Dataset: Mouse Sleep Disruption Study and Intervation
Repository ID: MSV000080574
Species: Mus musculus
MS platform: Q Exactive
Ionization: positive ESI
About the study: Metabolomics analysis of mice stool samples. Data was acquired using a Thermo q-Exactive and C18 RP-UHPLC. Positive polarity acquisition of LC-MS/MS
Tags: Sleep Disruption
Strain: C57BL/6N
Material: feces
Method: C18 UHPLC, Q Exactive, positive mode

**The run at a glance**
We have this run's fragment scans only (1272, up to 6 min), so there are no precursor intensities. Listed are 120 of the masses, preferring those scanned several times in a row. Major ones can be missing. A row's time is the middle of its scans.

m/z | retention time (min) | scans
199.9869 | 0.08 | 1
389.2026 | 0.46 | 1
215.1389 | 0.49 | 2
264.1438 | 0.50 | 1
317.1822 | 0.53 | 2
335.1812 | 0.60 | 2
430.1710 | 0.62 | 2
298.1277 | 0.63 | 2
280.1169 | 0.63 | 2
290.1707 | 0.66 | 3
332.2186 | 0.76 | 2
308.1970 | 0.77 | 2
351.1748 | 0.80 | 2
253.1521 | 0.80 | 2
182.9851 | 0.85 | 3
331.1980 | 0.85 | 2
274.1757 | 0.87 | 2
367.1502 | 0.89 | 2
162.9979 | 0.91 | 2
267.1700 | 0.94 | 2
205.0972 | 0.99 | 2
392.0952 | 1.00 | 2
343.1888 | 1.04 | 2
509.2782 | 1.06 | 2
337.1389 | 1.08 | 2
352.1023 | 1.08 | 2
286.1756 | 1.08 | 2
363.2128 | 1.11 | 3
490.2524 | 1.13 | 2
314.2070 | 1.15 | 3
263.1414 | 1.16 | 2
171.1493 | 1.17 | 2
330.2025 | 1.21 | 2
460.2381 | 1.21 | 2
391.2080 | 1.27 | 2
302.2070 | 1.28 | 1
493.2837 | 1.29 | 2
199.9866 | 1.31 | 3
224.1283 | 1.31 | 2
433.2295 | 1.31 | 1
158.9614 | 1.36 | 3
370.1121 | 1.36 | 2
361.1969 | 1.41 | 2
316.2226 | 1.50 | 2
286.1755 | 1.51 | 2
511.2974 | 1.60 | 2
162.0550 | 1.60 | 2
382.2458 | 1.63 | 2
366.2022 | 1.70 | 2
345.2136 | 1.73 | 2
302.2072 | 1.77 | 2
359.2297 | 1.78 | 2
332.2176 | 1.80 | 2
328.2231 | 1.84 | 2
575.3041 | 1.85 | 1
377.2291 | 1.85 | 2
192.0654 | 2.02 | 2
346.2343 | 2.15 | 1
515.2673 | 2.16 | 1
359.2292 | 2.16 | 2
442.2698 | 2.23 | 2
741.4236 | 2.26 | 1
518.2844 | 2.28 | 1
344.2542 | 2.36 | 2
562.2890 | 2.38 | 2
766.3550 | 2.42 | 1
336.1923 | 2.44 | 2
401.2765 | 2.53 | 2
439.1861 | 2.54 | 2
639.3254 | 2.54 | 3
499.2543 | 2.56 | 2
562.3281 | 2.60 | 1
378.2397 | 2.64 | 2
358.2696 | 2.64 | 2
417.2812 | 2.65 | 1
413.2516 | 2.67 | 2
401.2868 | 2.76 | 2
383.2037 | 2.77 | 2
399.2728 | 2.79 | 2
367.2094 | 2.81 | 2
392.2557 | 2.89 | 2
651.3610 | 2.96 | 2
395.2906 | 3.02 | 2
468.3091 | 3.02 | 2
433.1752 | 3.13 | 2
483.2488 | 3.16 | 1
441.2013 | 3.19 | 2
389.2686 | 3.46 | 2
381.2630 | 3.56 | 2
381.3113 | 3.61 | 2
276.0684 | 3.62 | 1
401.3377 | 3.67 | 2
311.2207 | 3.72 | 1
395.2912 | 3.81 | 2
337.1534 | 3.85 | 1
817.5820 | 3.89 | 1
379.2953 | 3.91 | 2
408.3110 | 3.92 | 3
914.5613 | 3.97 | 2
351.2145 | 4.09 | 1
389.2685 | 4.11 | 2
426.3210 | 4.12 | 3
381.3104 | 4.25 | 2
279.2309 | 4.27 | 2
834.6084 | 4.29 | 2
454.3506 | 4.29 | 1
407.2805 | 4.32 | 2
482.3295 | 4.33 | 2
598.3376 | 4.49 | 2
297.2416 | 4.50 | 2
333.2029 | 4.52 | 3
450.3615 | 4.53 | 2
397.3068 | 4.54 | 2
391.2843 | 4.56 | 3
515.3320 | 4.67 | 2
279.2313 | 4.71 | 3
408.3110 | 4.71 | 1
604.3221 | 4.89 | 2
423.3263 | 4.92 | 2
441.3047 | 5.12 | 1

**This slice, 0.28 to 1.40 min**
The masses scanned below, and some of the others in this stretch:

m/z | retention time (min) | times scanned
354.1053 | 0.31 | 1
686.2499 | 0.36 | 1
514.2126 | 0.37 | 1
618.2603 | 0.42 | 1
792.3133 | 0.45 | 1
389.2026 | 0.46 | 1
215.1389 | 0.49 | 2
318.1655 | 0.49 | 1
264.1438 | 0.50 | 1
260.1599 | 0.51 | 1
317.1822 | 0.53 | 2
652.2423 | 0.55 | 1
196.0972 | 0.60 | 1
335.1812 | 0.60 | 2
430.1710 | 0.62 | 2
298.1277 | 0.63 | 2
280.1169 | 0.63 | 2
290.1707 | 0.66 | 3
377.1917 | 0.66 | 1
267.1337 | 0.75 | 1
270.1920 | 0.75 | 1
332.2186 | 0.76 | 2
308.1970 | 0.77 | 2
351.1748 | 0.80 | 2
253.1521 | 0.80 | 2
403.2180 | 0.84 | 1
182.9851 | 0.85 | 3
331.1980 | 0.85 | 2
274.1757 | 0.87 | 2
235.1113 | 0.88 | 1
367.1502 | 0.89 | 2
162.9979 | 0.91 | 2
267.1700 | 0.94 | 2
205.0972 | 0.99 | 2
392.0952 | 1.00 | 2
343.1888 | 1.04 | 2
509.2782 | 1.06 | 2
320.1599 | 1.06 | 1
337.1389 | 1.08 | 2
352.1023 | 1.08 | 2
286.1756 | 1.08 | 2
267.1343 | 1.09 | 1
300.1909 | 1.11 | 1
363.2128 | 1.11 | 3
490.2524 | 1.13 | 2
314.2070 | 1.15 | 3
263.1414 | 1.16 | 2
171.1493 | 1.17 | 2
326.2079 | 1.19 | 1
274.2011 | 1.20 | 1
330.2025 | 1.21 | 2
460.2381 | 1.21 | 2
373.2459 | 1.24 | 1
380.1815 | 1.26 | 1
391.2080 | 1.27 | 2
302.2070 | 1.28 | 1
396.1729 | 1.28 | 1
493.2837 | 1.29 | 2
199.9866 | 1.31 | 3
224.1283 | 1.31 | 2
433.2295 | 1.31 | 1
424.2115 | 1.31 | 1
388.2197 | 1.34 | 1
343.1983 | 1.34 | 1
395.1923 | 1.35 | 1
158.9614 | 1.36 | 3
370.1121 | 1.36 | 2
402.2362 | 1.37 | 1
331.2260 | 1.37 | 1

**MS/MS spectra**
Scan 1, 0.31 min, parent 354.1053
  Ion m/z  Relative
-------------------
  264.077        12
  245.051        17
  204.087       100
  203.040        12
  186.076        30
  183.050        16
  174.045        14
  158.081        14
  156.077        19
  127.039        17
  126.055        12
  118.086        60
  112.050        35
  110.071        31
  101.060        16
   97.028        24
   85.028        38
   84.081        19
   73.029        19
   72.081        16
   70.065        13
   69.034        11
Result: Small ions: 158.081 C7H12NO3+, 156.077 C6H10N3O2+, 127.039 C6H7O3+, 126.055 C6H8NO2+, 118.086 C5H12NO2+, 112.050 C4H6N3O+, 110.071 C5H8N3+, 101.060 C5H9O2+, 97.028 C5H5O2+, 85.028 C4H5O2+, 84.081 C5H10N+, 73.029 C3H5O2+, 72.081 C4H10N+, 70.065 C4H8N+, 69.034 C4H5O+. Possible markers: 110.071 (histidine immonium), 84.081 (lysine or pipecolate immonium). Ranked ion formulas (unconfirmed): C11H21N3O8P+, score 0.41.

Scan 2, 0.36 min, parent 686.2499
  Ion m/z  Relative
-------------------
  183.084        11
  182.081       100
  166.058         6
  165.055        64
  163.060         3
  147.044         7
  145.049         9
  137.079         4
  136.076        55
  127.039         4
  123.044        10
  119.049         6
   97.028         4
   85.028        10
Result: Small ions: 136.076 C8H10NO+, 85.028 C4H5O2+. Possible markers: 136.076 (tyrosine immonium).

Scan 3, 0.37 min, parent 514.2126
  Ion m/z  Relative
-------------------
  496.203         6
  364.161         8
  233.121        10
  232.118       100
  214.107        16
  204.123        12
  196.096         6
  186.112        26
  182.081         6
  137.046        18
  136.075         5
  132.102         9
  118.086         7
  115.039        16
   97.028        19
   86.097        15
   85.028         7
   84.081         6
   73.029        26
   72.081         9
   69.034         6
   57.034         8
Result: Level 4: C20H36NO14+.
Assigned peaks:
m/z 496.203 C20H34NO13+ loss of H2O
m/z 364.161 C15H26NO9+
m/z 232.118 C10H18NO5+
m/z 214.107 C10H16NO4+
m/z 204.123 C9H18NO4+
m/z 196.096 C10H14NO3+
m/z 186.112 C9H16NO3+
m/z 182.081 C9H12NO3+
m/z 136.075 C8H10NO+
m/z 132.102 C6H14NO2+
m/z 118.086 C5H12NO2+
m/z 115.039 C5H7O3+
m/z 97.028 C5H5O2+
m/z 86.097 C5H12N+
m/z 85.028 C4H5O2+
m/z 84.081 C5H10N+
m/z 73.029 C3H5O2+
m/z 72.081 C4H10N+
m/z 69.034 C4H5O+
m/z 57.034 C3H5O+

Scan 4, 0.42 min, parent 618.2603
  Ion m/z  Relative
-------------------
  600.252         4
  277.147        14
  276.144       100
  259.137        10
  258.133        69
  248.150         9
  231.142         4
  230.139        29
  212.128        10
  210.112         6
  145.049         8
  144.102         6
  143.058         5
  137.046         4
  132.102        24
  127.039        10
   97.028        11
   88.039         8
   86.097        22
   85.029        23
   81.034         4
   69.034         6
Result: Ion C24H44NO17+, likely [M+H]+ of C24H43NO17; structure open. Estimated probability 0.98.
Assigned peaks:
m/z 600.252 C24H42NO16+ loss of H2O
m/z 276.144 C12H22NO6+
m/z 258.133 C12H20NO5+
m/z 248.150 C11H22NO5+
m/z 230.139 C11H20NO4+
m/z 212.128 C11H18NO3+
m/z 210.112 C11H16NO3+
m/z 145.049 C6H9O4+
m/z 144.102 C7H14NO2+
m/z 132.102 C6H14NO2+
m/z 127.039 C6H7O3+
m/z 97.028 C5H5O2+
m/z 88.039 C3H6NO2+
m/z 86.097 C5H12N+
m/z 85.029 C4H5O2+
m/z 69.034 C4H5O+

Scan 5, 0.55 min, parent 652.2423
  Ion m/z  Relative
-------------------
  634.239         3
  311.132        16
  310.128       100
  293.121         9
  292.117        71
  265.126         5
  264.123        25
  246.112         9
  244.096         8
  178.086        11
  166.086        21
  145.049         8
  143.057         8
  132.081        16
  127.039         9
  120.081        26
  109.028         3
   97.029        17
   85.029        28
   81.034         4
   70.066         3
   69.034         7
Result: Ion C27H42NO17+, likely [M+H]+ of C27H41NO17; structure open. Estimated probability 0.97.
Assigned peaks:
m/z 310.128 C15H20NO6+
m/z 292.117 C15H18NO5+
m/z 264.123 C14H18NO4+
m/z 246.112 C14H16NO3+
m/z 244.096 C14H14NO3+
m/z 178.086 C10H12NO2+
m/z 166.086 C9H12NO2+
m/z 145.049 C6H9O4+
m/z 132.081 C9H10N+
m/z 127.039 C6H7O3+
m/z 97.029 C5H5O2+
m/z 85.029 C4H5O2+
m/z 69.034 C4H5O+

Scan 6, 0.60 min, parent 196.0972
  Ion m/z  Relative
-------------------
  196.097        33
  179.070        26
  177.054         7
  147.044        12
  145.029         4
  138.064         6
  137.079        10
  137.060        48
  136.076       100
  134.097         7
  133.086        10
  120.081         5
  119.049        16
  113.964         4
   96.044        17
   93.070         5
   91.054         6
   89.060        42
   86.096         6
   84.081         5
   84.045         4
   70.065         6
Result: Tentatively Tyrosine methyl ester, COC(=O)C(N)Cc1ccc(O)cc1 (C10H13NO3, [M+H]+). Estimated probability 0.53. Class: Carboxylic acids and derivatives.
Assigned peaks:
m/z 196.097 C10H14NO3+ (precursor)
m/z 179.070 C10H11O3+ loss of NH3
m/z 147.044 C9H7O2+
m/z 137.060 C8H9O2+ loss of C2H5NO
m/z 136.076 C8H10NO+ loss of C2H4O2
m/z 134.097 C9H12N+ loss of CH2O3
m/z 119.049 C8H7O+ loss of C2H7NO2
m/z 96.044 C5H6NO+
m/z 93.070 C7H9+
m/z 91.054 C7H7+
m/z 89.060 C4H9O2+
m/z 84.081 C5H10N+
m/z 84.045 C4H6NO+
m/z 70.065 C4H8N+
Ranked candidates for C10H13NO3 [M+H]+:
0.53 Tyrosine methyl ester, COC(=O)C(N)Cc1ccc(O)cc1
0.03 methyl 2-amino-3-(2-hydroxyphenyl)propanoate, COC(=O)C(N)Cc1ccccc1O
0.44 not listed

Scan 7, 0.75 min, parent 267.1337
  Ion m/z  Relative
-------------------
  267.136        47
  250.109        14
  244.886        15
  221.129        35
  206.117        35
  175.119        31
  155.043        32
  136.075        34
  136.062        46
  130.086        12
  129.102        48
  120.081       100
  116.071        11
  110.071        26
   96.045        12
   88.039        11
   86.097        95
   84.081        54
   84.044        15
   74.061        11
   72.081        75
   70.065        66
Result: Tentative composition C13H19N2O4+. Estimated probability 0.53.
Assigned peaks:
m/z 267.136 C13H19N2O4+ (precursor)
m/z 250.109 C13H16NO4+ loss of NH3
m/z 221.129 C12H17N2O2+ loss of CH2O2
m/z 206.117 C12H16NO2+ loss of CH3NO2
m/z 136.075 C8H10NO+
m/z 130.086 C6H12NO2+
m/z 129.102 C6H13N2O+
m/z 116.071 C5H10NO2+
m/z 96.045 C5H6NO+
m/z 88.039 C3H6NO2+
m/z 86.097 C5H12N+
m/z 84.081 C5H10N+
m/z 84.044 C4H6NO+
m/z 74.061 C3H8NO+
m/z 72.081 C4H10N+
m/z 70.065 C4H8N+

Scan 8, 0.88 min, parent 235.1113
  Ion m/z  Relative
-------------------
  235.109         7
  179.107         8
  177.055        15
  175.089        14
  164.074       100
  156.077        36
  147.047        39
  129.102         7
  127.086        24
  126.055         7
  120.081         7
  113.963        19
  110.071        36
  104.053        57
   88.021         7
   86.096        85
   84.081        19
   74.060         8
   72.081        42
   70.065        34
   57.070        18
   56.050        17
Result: Ion C9H19N2O3S+, likely [M+H]+ of C9H18N2O3S; structure open. Estimated probability 0.97. Class: Carboxylic acids and derivatives.
Assigned peaks:
m/z 235.109 C9H19N2O3S+ (precursor)
m/z 175.089 C7H15N2OS+ loss of C2H4O2
m/z 164.074 C6H14NO2S+ loss of C3H5NO
m/z 147.047 C6H11O2S+ loss of C3H8N2O
m/z 129.102 C6H13N2O+
m/z 127.086 C6H11N2O+
m/z 126.055 C6H8NO2+
m/z 113.963 C3NO2S+
m/z 104.053 C4H10NS+
m/z 88.021 C3H6NS+
m/z 86.096 C5H12N+
m/z 84.081 C5H10N+
m/z 74.060 C3H8NO+
m/z 72.081 C4H10N+
m/z 70.065 C4H8N+
m/z 57.070 C4H9+
m/z 56.050 C3H6N+

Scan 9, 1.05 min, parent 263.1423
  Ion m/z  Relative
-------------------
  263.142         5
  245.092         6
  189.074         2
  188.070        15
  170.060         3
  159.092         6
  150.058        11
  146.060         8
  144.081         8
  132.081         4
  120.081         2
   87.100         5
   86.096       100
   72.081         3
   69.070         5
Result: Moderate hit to H-Ile-Met-OH, CCC(C)C(N)C(=O)NC(CCSC)C(=O)O; C11H22N2O3S as [M+H]+. The formula is firmer than the structure. Could also be Leu-met (CSCCC(NC(=O)C(N)CC(C)C)C(=O)O). (Organic acids and derivatives / Carboxylic acids and derivatives).
Assigned peaks:
m/z 263.142 C11H23N2O3S+ (precursor)
m/z 159.092 C10H11N2+
m/z 150.058 C5H12NO2S+
m/z 144.081 C10H10N+
m/z 132.081 C9H10N+
m/z 86.096 C5H12N+
m/z 72.081 C4H10N+
m/z 69.070 C5H9+

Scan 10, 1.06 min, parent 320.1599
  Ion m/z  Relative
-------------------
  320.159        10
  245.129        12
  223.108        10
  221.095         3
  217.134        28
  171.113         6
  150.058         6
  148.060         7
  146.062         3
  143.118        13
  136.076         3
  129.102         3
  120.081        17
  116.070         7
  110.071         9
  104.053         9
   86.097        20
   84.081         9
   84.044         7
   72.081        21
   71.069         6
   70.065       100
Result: Tentative composition C16H22N3O4+. This ion alone may not settle the call. Estimated probability 0.82.
Assigned peaks:
m/z 320.159 C16H22N3O4+ (precursor)
m/z 245.129 C14H17N2O2+ loss of C2H5NO2
m/z 223.108 C11H15N2O3+ loss of C5H7NO
m/z 217.134 C13H17N2O+
m/z 171.113 C8H15N2O2+
m/z 148.060 C5H10NO4+
m/z 143.118 C7H15N2O+
m/z 116.070 C5H10NO2+
m/z 110.071 C5H8N3+
m/z 86.097 C5H12N+
m/z 84.081 C5H10N+
m/z 84.044 C4H6NO+
m/z 72.081 C4H10N+
m/z 70.065 C4H8N+

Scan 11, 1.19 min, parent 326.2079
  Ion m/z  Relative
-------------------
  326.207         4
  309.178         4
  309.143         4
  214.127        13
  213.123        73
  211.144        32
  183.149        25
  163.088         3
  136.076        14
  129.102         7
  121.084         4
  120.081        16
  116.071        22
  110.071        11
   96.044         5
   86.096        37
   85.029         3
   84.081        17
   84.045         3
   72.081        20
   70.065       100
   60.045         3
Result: [M+H]+ of C16H27N3O4; a weak lead is Ile-Pro-Pro, CCC(C)C(N)C(=O)N1CCCC1C(=O)N1CCCC1C(=O)O or something close to it. Estimated probability 0.55. Class: Polypeptides.
Assigned peaks:
m/z 326.207 C16H28N3O4+ (precursor)
m/z 213.123 C10H17N2O3+
m/z 211.144 C11H19N2O2+
m/z 183.149 C10H19N2O+
m/z 136.076 C8H10NO+
m/z 129.102 C6H13N2O+
m/z 116.071 C5H10NO2+
m/z 110.071 C5H8N3+
m/z 96.044 C5H6NO+
m/z 86.096 C5H12N+
m/z 84.081 C5H10N+
m/z 72.081 C4H10N+
m/z 70.065 C4H8N+

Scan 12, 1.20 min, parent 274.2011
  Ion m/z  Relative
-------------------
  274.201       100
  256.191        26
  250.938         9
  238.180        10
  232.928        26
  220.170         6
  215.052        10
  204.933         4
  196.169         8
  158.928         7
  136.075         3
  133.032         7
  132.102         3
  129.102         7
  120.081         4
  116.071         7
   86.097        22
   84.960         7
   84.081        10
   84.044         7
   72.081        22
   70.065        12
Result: Ion C14H28NO4+, likely [M+H]+ of C14H27NO4; structure open. Estimated probability 0.85.
Assigned peaks:
m/z 274.201 C14H28NO4+ (precursor)
m/z 256.191 C14H26NO3+ loss of H2O
m/z 238.180 C14H24NO2+ loss of 2 H2O
m/z 220.170 C14H22NO+ loss of 3 H2O
m/z 196.169 C12H22NO+ loss of C2H6O3
m/z 136.075 C8H10NO+
m/z 132.102 C6H14NO2+
m/z 116.071 C5H10NO2+
m/z 86.097 C5H12N+
m/z 84.081 C5H10N+
m/z 84.044 C4H6NO+
m/z 72.081 C4H10N+
m/z 70.065 C4H8N+

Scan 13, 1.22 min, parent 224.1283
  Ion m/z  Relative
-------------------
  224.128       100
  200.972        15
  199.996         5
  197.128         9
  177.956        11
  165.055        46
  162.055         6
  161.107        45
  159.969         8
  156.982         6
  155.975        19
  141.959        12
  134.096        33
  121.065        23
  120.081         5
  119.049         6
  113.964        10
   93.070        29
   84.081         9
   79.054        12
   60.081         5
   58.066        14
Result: Composition C12H18NO3+; not identified further. A better scan would help confirm this. Estimated probability 0.94.
Assigned peaks:
m/z 224.128 C12H18NO3+ (precursor)
m/z 165.055 C9H9O3+ loss of C3H9N
m/z 162.055 C9H8NO2+
m/z 134.096 C9H12N+ loss of C3H6O3
m/z 121.065 C8H9O+
m/z 119.049 C8H7O+
m/z 93.070 C7H9+
m/z 84.081 C5H10N+
m/z 79.054 C6H7+
m/z 60.081 C3H10N+
m/z 58.066 C3H8N+

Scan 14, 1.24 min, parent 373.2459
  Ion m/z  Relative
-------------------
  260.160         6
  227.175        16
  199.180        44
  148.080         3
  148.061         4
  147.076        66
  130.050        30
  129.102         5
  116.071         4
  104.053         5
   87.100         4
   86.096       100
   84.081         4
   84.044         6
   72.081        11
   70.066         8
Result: [M+H]+ of C17H32N4O5; a weak lead is Ile-Ile-Gln, CCC(C)C(N)C(=O)NC(C(=O)NC(CCC(N)=O)C(=O)O)C(C)CC or something close to it. Estimated probability 0.52. Class: Polypeptides.
Assigned peaks:
m/z 260.160 C11H22N3O4+
m/z 227.175 C12H23N2O2+
m/z 199.180 C11H23N2O+
m/z 147.076 C5H11N2O3+
m/z 130.050 C5H8NO3+
m/z 129.102 C6H13N2O+
m/z 86.096 C5H12N+
m/z 84.081 C5H10N+
m/z 84.044 C4H6NO+
m/z 72.081 C4H10N+
m/z 70.066 C4H8N+
Ranked candidates for C17H32N4O5 [M+H]+:
0.12 Ile-Ile-Gln, CCC(C)C(N)C(=O)NC(C(=O)NC(CCC(N)=O)C(=O)O)C(C)CC
0.04 Ile-Leu-Gln, CCC(C)C(N)C(=O)NC(CC(C)C)C(=O)NC(CCC(N)=O)C(=O)O
0.03 Leu-Leu-Gln, CC(C)CC(N)C(=O)NC(CC(C)C)C(=O)NC(CCC(N)=O)C(=O)O
0.81 not listed

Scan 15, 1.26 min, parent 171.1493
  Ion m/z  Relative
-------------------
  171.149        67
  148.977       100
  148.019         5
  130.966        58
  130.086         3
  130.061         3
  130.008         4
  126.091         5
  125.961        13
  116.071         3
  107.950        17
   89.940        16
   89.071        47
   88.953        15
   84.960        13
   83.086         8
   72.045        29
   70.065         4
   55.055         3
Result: Tentative composition C9H19N2O+. Some main peaks are unassigned, so the spectrum may be mixed.

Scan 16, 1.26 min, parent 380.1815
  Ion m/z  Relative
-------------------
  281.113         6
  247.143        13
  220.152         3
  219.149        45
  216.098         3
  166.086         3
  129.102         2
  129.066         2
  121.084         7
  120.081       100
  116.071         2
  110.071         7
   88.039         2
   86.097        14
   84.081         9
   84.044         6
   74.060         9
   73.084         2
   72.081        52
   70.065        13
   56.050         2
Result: [M+H]+ of C18H25N3O6; a weak lead is Val-Phe-Asp, CC(C)C(N)C(=O)NC(Cc1ccccc1)C(=O)NC(CC(=O)O)C(=O)O or something close to it. Estimated probability 0.63. Class: Polypeptides.
Assigned peaks:
m/z 281.113 C13H17N2O5+ loss of C5H9NO
m/z 247.143 C14H19N2O2+
m/z 219.149 C13H19N2O+
m/z 110.071 C5H8N3+
m/z 86.097 C5H12N+
m/z 84.081 C5H10N+
m/z 84.044 C4H6NO+
m/z 74.060 C3H8NO+
m/z 72.081 C4H10N+
m/z 70.065 C4H8N+

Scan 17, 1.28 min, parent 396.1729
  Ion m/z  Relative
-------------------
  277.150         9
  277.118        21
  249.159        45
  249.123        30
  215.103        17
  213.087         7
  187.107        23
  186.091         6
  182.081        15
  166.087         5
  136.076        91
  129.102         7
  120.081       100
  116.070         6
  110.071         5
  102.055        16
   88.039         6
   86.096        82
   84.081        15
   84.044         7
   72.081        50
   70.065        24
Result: Small ions: 136.076 C8H10NO+, 116.070 C5H10NO2+, 102.055 C4H8NO2+, 88.039 C3H6NO2+, 86.096 C5H12N+, 84.081 C5H10N+, 84.044 C4H6NO+, 72.081 C4H10N+, 70.065 C4H8N+. Possible markers: 136.076 (tyrosine immonium), 86.096 (leucine or isoleucine immonium), 84.081 (lysine or pipecolate immonium).

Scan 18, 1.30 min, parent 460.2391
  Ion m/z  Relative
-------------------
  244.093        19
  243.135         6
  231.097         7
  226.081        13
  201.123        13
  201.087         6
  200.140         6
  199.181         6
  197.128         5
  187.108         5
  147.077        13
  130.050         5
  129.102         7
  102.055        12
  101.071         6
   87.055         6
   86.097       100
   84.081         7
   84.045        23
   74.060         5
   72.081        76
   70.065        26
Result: Ion C19H34N5O8+, likely [M+H]+ of C19H33N5O8; structure open. Estimated probability 0.84.
Assigned peaks:
m/z 244.093 C9H14N3O5+
m/z 243.135 C11H19N2O4+
m/z 231.097 C9H15N2O5+
m/z 226.081 C9H12N3O4+
m/z 201.123 C9H17N2O3+
m/z 201.087 C8H13N2O4+
m/z 200.140 C9H18N3O2+
m/z 199.181 C11H23N2O+
m/z 197.128 C10H17N2O2+
m/z 187.108 C8H15N2O3+
m/z 147.077 C5H11N2O3+
m/z 130.050 C5H8NO3+
m/z 129.102 C6H13N2O+
m/z 102.055 C4H8NO2+
m/z 101.071 C4H9N2O+
m/z 87.055 C3H7N2O+
m/z 86.097 C5H12N+
m/z 84.081 C5H10N+
m/z 84.045 C4H6NO+
m/z 74.060 C3H8NO+
m/z 72.081 C4H10N+
m/z 70.065 C4H8N+

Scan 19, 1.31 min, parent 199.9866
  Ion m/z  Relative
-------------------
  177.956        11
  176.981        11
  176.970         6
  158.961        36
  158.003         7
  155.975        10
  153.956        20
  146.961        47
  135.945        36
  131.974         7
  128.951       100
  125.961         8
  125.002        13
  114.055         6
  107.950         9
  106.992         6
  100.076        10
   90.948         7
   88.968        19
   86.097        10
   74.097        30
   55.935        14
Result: Reads as inorganic or metal-containing ion. Estimated probability 0.80.

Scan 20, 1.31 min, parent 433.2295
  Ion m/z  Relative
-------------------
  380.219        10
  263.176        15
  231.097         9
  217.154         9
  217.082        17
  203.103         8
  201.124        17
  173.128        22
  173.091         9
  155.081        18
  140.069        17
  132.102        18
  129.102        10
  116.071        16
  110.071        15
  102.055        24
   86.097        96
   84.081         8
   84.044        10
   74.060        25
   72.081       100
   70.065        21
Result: Ion C18H33N4O8+, likely [M+H]+ of C18H32N4O8; structure open. Estimated probability 0.85.
Assigned peaks:
m/z 263.176 C15H23N2O2+
m/z 231.097 C9H15N2O5+
m/z 217.154 C10H21N2O3+
m/z 217.082 C8H13N2O5+
m/z 203.103 C8H15N2O4+
m/z 201.124 C9H17N2O3+
m/z 173.128 C8H17N2O2+
m/z 173.091 C7H13N2O3+
m/z 155.081 C7H11N2O2+
m/z 140.069 C5H8N4O+•
m/z 132.102 C6H14NO2+
m/z 129.102 C6H13N2O+
m/z 116.071 C5H10NO2+
m/z 110.071 C5H8N3+
m/z 102.055 C4H8NO2+
m/z 86.097 C5H12N+
m/z 84.081 C5H10N+
m/z 84.044 C4H6NO+
m/z 74.060 C3H8NO+
m/z 72.081 C4H10N+
m/z 70.065 C4H8N+

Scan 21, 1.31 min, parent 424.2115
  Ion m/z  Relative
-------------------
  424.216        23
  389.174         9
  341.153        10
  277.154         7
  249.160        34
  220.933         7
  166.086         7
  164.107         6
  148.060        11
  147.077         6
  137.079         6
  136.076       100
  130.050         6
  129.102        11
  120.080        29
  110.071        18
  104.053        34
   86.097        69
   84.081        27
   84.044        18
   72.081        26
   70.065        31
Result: Small ions: 147.077 C5H11N2O3+, 136.076 C8H10NO+, 130.050 C5H8NO3+, 129.102 C6H13N2O+, 110.071 C5H8N3+, 86.097 C5H12N+, 84.081 C5H10N+, 84.044 C4H6NO+, 72.081 C4H10N+, 70.065 C4H8N+. Possible markers: 136.076 (tyrosine immonium), 110.071 (histidine immonium), 86.097 (leucine or isoleucine immonium).

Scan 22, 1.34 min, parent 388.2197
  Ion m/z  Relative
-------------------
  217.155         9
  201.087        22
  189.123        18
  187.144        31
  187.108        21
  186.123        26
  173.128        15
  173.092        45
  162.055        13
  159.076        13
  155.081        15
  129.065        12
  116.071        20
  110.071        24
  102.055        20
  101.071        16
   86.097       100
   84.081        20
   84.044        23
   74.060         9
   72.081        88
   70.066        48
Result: Ion C16H30N5O6+, likely [M+H]+ of C16H29N5O6; structure open. Estimated probability 0.83. Class: Polypeptides.
Assigned peaks:
m/z 217.155 C10H21N2O3+
m/z 201.087 C8H13N2O4+
m/z 189.123 C8H17N2O3+
m/z 187.144 C9H19N2O2+
m/z 187.108 C8H15N2O3+
m/z 186.123 C8H16N3O2+
m/z 173.128 C8H17N2O2+
m/z 173.092 C7H13N2O3+
m/z 162.055 C9H8NO2+
m/z 159.076 C6H11N2O3+
m/z 155.081 C7H11N2O2+
m/z 129.065 C5H9N2O2+
m/z 116.071 C5H10NO2+
m/z 110.071 C5H8N3+
m/z 102.055 C4H8NO2+
m/z 101.071 C4H9N2O+
m/z 86.097 C5H12N+
m/z 84.081 C5H10N+
m/z 84.044 C4H6NO+
m/z 74.060 C3H8NO+
m/z 72.081 C4H10N+
m/z 70.066 C4H8N+

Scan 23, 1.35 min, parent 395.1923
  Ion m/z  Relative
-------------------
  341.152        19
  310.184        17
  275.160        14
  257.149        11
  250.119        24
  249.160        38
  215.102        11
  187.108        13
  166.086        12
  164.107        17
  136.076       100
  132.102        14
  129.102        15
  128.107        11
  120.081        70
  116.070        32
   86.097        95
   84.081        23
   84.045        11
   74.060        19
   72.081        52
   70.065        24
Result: Ion C18H27N4O6+, likely [M+H]+ of C18H26N4O6; structure open. Estimated probability 0.75.
Assigned peaks:
m/z 275.160 C12H23N2O5+
m/z 257.149 C12H21N2O4+
m/z 250.119 C12H16N3O3+
m/z 249.160 C14H21N2O2+
m/z 215.102 C9H15N2O4+
m/z 187.108 C8H15N2O3+
m/z 166.086 C9H12NO2+
m/z 164.107 C10H14NO+
m/z 136.076 C8H10NO+
m/z 132.102 C6H14NO2+
m/z 129.102 C6H13N2O+
m/z 128.107 C7H14NO+
m/z 116.070 C5H10NO2+
m/z 86.097 C5H12N+
m/z 84.081 C5H10N+
m/z 84.045 C4H6NO+
m/z 74.060 C3H8NO+
m/z 72.081 C4H10N+
m/z 70.065 C4H8N+

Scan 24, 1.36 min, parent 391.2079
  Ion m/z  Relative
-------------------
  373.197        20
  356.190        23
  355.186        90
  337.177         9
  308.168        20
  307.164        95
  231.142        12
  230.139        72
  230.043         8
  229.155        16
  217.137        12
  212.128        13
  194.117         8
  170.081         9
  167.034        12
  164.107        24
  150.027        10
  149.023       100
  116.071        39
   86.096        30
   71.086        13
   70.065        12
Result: Ion C17H31N2O8+, likely [M+H]+ of C17H30N2O8; structure open. Estimated probability 0.87. Class: Carboxylic acids and derivatives. A better scan would help confirm this.
Assigned peaks:
m/z 373.197 C17H29N2O7+ loss of H2O
m/z 355.186 C17H27N2O6+ loss of 2 H2O
m/z 337.177 C17H25N2O5+ loss of 3 H2O
m/z 307.164 C16H23N2O4+
m/z 230.139 C11H20NO4+
m/z 229.155 C11H21N2O3+
m/z 212.128 C11H18NO3+
m/z 194.117 C11H16NO2+
m/z 170.081 C8H12NO3+
m/z 167.034 C8H7O4+
m/z 164.107 C10H14NO+
m/z 149.023 C8H5O3+
m/z 116.071 C5H10NO2+
m/z 86.096 C5H12N+
m/z 71.086 C5H11+
m/z 70.065 C4H8N+
Ranked candidates for C17H30N2O8 [M+H]+:
0.12 CC(C)CC(NCC(=O)C(O)C(O)C(O)CO)C(=O)N1CCCC1C(=O)O (in silico)
0.88 not listed

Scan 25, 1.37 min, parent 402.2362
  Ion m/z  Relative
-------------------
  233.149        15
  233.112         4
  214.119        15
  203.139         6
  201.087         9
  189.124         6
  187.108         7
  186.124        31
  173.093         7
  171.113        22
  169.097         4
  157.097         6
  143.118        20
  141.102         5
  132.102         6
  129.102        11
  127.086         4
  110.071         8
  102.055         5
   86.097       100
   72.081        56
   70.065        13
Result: Tentative composition C17H32N5O6+. A better scan would help confirm this. Estimated probability 0.62.
Assigned peaks:
m/z 233.149 C10H21N2O4+
m/z 233.112 C9H17N2O5+
m/z 214.119 C9H16N3O3+
m/z 203.139 C9H19N2O3+
m/z 201.087 C8H13N2O4+
m/z 189.124 C8H17N2O3+
m/z 187.108 C8H15N2O3+
m/z 186.124 C8H16N3O2+
m/z 173.093 C7H13N2O3+
m/z 171.113 C8H15N2O2+
m/z 169.097 C8H13N2O2+
m/z 157.097 C7H13N2O2+
m/z 143.118 C7H15N2O+
m/z 141.102 C7H13N2O+
m/z 132.102 C6H14NO2+
m/z 129.102 C6H13N2O+
m/z 127.086 C6H11N2O+
m/z 110.071 C5H8N3+
m/z 102.055 C4H8NO2+
m/z 86.097 C5H12N+
m/z 72.081 C4H10N+
m/z 70.065 C4H8N+

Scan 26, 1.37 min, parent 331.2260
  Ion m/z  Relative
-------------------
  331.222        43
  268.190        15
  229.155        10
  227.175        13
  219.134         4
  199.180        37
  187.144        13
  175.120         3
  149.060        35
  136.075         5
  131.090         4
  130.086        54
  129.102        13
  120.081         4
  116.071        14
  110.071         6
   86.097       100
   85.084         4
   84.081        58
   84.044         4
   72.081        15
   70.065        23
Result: Small ions: 130.086 C6H12NO2+, 129.102 C6H13N2O+, 116.071 C5H10NO2+, 110.071 C5H8N3+, 86.097 C5H12N+, 84.081 C5H10N+, 72.081 C4H10N+, 70.065 C4H8N+. Possible markers: 86.097 (leucine or isoleucine immonium), 84.081 (lysine or pipecolate immonium), 70.065 (proline immonium).

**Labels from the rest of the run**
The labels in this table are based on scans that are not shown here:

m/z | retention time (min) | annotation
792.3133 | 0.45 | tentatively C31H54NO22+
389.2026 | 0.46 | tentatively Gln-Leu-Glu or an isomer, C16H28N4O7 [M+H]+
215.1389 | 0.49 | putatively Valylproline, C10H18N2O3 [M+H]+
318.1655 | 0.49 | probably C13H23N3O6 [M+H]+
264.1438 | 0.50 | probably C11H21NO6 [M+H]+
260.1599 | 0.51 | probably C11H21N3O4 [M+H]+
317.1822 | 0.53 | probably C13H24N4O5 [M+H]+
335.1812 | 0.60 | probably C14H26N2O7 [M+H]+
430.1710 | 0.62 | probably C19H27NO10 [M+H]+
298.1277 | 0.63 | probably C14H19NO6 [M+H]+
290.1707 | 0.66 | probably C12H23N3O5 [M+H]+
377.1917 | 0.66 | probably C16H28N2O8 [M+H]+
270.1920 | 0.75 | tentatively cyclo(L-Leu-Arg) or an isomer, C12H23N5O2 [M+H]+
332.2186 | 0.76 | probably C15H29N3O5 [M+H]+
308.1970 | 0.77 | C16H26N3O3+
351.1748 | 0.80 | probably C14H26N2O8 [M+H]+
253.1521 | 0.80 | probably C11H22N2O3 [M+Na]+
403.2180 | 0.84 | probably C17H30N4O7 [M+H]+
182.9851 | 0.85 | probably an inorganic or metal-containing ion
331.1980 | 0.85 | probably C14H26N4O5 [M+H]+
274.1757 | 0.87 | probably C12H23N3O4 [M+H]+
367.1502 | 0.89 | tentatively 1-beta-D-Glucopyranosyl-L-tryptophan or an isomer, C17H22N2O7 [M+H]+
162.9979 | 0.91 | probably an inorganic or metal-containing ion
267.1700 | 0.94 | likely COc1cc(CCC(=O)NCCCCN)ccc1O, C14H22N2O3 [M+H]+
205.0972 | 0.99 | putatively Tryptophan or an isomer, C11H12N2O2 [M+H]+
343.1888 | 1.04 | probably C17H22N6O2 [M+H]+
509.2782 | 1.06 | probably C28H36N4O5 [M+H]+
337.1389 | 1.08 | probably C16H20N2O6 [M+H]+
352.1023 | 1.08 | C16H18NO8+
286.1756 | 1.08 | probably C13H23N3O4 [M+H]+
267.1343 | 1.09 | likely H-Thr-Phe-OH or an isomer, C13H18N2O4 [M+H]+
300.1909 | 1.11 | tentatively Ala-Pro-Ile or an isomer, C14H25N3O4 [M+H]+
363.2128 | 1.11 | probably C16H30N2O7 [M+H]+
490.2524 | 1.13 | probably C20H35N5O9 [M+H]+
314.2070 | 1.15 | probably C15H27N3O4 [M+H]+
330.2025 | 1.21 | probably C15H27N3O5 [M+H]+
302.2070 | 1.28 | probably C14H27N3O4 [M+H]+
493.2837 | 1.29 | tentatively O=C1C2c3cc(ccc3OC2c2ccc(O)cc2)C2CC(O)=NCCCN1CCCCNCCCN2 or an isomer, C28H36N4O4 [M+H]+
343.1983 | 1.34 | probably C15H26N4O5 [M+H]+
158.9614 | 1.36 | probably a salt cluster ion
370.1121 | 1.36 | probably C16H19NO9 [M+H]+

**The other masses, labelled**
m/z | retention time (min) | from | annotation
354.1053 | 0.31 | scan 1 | unlabelled
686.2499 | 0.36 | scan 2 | unlabelled
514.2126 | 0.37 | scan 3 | C20H36NO14+
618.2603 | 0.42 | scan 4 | probably C24H43NO17 [M+H]+
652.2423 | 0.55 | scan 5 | probably C27H41NO17 [M+H]+
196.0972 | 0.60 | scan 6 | tentatively Tyrosine methyl ester, C10H13NO3 [M+H]+
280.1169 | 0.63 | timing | probably [M+H-H2O]+ of the molecule that gives 298.1277 (C14H19NO6)
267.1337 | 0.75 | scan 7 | tentatively C13H19N2O4+
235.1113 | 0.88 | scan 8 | probably C9H18N2O3S [M+H]+
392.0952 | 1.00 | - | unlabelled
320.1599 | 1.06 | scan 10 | tentatively C16H22N3O4+
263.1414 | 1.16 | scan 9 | tentatively H-Ile-Met-OH or an isomer, C11H22N2O3S [M+H]+
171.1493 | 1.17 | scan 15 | tentatively C9H19N2O+ (the spectrum may be mixed)
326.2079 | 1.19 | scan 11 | tentatively Ile-Pro-Pro or an isomer, C16H27N3O4 [M+H]+
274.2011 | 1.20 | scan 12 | probably C14H27NO4 [M+H]+
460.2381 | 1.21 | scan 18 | probably C19H33N5O8 [M+H]+
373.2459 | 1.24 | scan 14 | tentatively Ile-Ile-Gln or an isomer, C17H32N4O5 [M+H]+
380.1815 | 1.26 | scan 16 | tentatively Val-Phe-Asp or an isomer, C18H25N3O6 [M+H]+
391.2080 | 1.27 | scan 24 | probably C17H30N2O8 [M+H]+
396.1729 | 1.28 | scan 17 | unlabelled
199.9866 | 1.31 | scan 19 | probably an inorganic or metal-containing ion
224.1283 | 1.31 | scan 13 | probably C12H18NO3+
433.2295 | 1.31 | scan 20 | probably C18H32N4O8 [M+H]+
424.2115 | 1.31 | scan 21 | unlabelled
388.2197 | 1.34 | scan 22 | probably C16H29N5O6 [M+H]+
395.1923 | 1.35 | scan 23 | probably C18H26N4O6 [M+H]+
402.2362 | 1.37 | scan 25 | tentatively C17H32N5O6+
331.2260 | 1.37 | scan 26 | unlabelled

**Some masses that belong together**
- At 0.63 min, 2 masses probably come from one molecule, C14H19NO6: 298.1277 [M+H]+ and 280.1169 [M+H-H2O]+.